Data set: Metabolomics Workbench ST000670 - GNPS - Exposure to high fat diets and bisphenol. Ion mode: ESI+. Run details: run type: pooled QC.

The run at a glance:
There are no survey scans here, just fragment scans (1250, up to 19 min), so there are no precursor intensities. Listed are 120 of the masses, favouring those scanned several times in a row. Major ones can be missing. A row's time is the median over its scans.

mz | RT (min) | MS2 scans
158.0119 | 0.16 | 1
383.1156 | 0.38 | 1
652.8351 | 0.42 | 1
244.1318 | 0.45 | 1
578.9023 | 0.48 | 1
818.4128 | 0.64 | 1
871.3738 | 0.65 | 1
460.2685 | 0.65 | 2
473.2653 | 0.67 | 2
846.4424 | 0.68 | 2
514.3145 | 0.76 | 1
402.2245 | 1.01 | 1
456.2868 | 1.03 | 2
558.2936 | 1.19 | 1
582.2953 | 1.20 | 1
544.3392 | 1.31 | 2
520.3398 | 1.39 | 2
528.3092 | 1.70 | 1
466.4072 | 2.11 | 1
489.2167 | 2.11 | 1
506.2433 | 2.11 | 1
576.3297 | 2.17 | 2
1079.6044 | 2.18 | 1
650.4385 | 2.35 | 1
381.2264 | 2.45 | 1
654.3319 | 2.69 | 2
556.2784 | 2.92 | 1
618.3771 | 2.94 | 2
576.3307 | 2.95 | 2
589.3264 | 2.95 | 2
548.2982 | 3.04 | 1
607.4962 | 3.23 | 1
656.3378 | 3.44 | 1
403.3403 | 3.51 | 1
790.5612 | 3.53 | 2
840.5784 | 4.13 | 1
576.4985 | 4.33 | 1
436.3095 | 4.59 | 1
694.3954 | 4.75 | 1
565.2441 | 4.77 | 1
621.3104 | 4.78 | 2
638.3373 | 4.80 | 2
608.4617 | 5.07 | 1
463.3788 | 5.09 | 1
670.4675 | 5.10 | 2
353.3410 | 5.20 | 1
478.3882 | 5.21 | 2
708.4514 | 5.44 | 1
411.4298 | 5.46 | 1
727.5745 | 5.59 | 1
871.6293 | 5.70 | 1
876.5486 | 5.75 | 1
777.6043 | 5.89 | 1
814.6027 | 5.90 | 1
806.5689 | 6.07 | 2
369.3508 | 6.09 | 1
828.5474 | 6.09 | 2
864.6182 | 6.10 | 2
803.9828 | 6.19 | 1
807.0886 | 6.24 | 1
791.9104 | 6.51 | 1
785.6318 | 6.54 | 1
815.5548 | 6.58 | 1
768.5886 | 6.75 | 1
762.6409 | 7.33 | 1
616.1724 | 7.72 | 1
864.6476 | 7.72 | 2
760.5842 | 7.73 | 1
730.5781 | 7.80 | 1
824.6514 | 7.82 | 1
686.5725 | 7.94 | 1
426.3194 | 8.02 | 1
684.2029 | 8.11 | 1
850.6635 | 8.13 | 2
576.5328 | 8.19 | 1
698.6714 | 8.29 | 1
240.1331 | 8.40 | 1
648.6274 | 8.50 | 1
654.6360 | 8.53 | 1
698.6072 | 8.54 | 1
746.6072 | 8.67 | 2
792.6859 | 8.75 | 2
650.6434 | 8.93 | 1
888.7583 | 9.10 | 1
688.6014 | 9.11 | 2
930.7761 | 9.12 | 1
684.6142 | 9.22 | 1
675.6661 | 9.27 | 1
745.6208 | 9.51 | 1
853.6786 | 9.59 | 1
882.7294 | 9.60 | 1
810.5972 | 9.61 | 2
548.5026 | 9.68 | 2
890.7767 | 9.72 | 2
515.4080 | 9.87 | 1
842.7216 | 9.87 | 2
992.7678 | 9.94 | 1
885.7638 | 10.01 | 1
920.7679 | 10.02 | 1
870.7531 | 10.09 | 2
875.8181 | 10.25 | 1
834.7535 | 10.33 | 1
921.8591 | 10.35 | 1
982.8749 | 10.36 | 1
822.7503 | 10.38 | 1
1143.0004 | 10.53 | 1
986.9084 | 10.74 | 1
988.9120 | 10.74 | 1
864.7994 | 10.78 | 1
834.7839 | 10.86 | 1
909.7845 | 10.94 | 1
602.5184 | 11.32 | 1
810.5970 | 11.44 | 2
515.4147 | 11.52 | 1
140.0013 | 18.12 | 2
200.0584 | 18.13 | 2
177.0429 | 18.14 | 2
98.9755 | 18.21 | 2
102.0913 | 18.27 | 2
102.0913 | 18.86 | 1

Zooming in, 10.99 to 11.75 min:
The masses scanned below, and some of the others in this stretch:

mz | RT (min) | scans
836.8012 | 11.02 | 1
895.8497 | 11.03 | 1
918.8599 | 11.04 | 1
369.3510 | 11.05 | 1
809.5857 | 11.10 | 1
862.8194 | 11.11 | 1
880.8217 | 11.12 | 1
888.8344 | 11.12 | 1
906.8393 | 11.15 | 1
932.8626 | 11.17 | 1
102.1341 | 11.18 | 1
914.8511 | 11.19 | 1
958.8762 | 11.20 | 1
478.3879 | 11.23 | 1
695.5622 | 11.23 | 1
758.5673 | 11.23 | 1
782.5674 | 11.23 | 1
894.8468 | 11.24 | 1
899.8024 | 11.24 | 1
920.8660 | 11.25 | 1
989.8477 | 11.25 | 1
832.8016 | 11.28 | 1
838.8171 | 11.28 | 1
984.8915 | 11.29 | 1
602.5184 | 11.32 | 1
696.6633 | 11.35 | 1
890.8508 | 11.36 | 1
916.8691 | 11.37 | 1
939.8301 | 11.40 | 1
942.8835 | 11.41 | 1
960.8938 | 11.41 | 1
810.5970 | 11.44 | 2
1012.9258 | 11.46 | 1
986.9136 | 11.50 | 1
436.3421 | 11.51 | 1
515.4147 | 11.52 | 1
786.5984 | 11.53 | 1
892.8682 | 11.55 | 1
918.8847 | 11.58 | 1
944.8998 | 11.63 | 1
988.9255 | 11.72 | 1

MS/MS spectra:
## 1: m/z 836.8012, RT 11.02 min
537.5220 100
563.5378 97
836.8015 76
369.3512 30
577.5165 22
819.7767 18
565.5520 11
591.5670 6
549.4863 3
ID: Tentative composition C53H106NO5+.

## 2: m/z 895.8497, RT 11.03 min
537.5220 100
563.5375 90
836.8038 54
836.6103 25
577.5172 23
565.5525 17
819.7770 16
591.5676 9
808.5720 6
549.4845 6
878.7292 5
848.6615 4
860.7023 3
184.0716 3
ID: Tentative composition C56H112NO6+. The selected precursor is its M+1 isotope peak.

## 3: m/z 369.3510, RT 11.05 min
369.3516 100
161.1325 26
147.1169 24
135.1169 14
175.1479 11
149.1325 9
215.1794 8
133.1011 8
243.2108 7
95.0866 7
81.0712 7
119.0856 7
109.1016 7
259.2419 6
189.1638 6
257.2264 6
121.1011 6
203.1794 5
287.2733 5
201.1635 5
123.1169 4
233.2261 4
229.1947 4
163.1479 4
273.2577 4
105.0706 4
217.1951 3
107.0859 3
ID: Ion formula C27H45+; adduct and structure open.

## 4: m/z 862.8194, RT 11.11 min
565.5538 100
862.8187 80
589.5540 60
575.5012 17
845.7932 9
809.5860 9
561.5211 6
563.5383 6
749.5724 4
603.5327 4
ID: C55H104O5, [M+NH4]+: TG O-52:2 or an isomer (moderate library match). Sum composition; the individual chains are not resolved.

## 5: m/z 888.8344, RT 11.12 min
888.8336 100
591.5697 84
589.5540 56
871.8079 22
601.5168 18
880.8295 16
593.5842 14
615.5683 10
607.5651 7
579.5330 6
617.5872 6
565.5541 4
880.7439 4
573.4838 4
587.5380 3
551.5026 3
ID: Tentative composition C57H110NO5+.

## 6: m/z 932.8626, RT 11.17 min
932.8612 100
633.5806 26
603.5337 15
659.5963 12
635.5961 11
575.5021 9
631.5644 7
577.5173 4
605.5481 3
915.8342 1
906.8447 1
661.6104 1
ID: Lipid: TG 56:2 (C59H110O6, [M+NH4]+).

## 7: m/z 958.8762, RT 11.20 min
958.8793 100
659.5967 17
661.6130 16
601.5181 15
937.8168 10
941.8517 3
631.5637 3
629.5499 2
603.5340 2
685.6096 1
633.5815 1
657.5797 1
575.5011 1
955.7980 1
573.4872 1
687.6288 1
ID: Level 3: TG 58:3 | C61H112O6 | [M+NH4]+.

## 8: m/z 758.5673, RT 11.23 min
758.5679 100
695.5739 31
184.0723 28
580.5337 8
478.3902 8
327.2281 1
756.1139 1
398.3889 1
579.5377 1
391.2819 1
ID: [M+H]+ of PC 34:2, C42H80NO8P (rule-based lipid annotation).

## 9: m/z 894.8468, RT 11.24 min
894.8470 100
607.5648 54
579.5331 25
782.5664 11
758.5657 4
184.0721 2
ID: [M+NH4]+ of TG 53:0, C56H108O6 (rule-based lipid annotation). Only the total of carbons and double bonds is known.

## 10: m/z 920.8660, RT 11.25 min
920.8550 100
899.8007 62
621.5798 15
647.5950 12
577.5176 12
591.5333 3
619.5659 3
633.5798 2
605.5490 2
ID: Lipid: TG 55:1 (C58H110O6, [M+NH4]+). Sum composition; the individual chains are not resolved.

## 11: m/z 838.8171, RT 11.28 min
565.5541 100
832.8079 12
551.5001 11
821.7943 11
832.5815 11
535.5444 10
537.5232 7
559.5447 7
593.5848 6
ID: Tentative composition C53H108NO5+.

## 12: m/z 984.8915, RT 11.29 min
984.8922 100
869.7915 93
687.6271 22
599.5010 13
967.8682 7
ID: triacylglycerol; TG 60:4; C63H114O6; [M+NH4]+. Only the total of carbons and double bonds is known.

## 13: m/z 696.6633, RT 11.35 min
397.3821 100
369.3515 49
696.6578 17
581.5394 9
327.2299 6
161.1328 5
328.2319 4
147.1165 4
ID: [M+NH4]+ of C47H82O2: SE 29:1/18:1, CCCCCCCCC=CCCCCCCCC(=O)OC1CCC2(C)C(=CCC3C2CCC2(C)C(C(C)CCC(CC)C(C)C)CCC32)C1, or an isomer much like it.
Candidates for C47H82O2 [M+NH4]+, with the chance of each:
  0.28 SE 29:1/18:1, CCCCCCCCC=CCCCCCCCC(=O)OC1CCC2(C)C(=CCC3C2CCC2(C)C(C(C)CCC(CC)C(C)C)CCC32)C1
  0.72 none of these

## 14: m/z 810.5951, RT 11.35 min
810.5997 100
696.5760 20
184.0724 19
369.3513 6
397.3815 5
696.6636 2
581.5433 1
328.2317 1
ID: Lipid: PC 38:4 (C46H84NO8P, [M+H]+). Sum composition; the individual chains are not resolved.

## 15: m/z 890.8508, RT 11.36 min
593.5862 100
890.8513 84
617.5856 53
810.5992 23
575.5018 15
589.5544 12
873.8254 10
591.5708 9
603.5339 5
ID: Tentative composition C57H112NO5+.

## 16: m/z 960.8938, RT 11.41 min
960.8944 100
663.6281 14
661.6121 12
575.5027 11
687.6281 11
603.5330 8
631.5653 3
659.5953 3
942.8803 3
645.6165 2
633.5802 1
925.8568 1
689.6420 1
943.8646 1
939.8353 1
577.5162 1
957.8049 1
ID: [M+NH4]+ of TG 58:2, C61H114O6 (rule-based lipid annotation). Only the total of carbons and double bonds is known.

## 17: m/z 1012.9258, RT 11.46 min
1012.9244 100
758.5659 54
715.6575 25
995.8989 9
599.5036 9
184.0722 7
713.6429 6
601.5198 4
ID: triacylglycerol; TG 62:4; C65H118O6; [M+NH4]+. Only the total of carbons and double bonds is known.

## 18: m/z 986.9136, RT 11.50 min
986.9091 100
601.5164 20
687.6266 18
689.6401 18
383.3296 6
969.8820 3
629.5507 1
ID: [M+NH4]+ of TG 60:3, C63H116O6 (rule-based lipid annotation). Only the total of carbons and double bonds is known.

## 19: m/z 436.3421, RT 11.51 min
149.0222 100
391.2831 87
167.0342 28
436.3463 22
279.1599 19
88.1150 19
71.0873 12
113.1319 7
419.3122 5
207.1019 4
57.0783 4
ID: Ion C26H46NO4+, likely [M+NH4]+ of C26H42O4; structure open.

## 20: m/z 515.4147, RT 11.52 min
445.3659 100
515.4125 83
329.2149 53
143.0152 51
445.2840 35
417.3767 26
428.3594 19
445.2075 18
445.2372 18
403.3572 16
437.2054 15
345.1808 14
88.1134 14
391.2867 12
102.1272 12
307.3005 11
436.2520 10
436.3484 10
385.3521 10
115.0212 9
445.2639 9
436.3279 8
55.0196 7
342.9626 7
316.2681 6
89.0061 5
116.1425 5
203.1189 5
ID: Fragments with one fitting formula: 116.1425 C7H18N+, 102.1272 C6H16N+.

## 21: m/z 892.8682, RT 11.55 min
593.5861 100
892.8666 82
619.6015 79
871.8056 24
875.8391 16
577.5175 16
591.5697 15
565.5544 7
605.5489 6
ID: Tentative composition C57H114NO5+.

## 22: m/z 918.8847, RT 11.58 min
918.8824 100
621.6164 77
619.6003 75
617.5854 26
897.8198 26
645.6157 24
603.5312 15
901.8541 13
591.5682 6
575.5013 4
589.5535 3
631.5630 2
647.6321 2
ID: Tentative composition C59H116NO5+.

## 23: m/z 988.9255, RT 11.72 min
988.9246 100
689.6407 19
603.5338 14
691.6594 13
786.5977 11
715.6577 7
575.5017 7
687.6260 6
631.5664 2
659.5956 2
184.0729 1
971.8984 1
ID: Lipid: TG 60:2 (C63H118O6, [M+NH4]+).

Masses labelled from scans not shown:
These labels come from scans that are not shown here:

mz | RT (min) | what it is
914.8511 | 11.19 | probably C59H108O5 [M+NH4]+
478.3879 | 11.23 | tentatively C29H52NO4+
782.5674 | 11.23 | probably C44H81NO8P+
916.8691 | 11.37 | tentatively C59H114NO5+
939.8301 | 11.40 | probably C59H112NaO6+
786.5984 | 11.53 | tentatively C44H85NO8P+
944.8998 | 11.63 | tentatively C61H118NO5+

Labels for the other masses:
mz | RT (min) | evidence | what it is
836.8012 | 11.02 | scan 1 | tentatively C53H106NO5+
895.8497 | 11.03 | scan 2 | perhaps an isotope peak of C56H112NO6+
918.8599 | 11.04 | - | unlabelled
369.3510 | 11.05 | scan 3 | C27H45+
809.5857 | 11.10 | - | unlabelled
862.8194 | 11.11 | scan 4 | tentatively TG O-52:2 or an isomer, C55H104O5 [M+NH4]+
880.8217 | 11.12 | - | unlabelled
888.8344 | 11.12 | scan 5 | tentatively C57H110NO5+
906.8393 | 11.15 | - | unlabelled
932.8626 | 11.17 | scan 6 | TG 56:2, C59H110O6 [M+NH4]+
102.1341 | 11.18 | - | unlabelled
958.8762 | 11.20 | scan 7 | TG 58:3, C61H112O6 [M+NH4]+
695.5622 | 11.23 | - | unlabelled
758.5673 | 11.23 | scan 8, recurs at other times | PC 34:2, C42H80NO8P [M+H]+ (perhaps background, or a peak's tail)
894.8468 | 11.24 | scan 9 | TG 53:0, C56H108O6 [M+NH4]+
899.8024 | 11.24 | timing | probably [M+Na]+ of the molecule that gives 894.8468 (TG 53:0)
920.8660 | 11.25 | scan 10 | TG 55:1, C58H110O6 [M+NH4]+
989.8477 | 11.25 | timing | probably [M+Na]+ of the molecule that gives 984.8915 (TG 60:4)
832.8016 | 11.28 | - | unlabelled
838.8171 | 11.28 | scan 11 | tentatively C53H108NO5+
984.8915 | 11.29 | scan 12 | TG 60:4, C63H114O6 [M+NH4]+
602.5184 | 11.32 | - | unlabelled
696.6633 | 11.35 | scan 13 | SE 29:1/18:1 or an isomer, C47H82O2 [M+NH4]+
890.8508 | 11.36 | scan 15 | tentatively C57H112NO5+
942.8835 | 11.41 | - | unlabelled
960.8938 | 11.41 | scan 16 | TG 58:2, C61H114O6 [M+NH4]+
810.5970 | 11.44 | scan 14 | PC 38:4, C46H84NO8P [M+H]+
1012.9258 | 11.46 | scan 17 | TG 62:4, C65H118O6 [M+NH4]+
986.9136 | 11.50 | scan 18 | TG 60:3, C63H116O6 [M+NH4]+
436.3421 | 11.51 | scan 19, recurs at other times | probably C26H42O4 [M+NH4]+ (perhaps background, or a peak's tail)
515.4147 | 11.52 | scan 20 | unlabelled
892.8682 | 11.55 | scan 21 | tentatively C57H114NO5+
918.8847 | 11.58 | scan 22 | tentatively C59H116NO5+
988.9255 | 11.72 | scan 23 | TG 60:2, C63H118O6 [M+NH4]+

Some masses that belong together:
- At 11.24 min, 2 masses probably come from one molecule, TG 53:0 (C56H108O6): 894.8468 [M+NH4]+ and 899.8024 [M+Na]+.
- At 11.29 min, 2 masses probably come from one molecule, TG 60:4 (C63H114O6): 984.8915 [M+NH4]+ and 989.8477 [M+Na]+.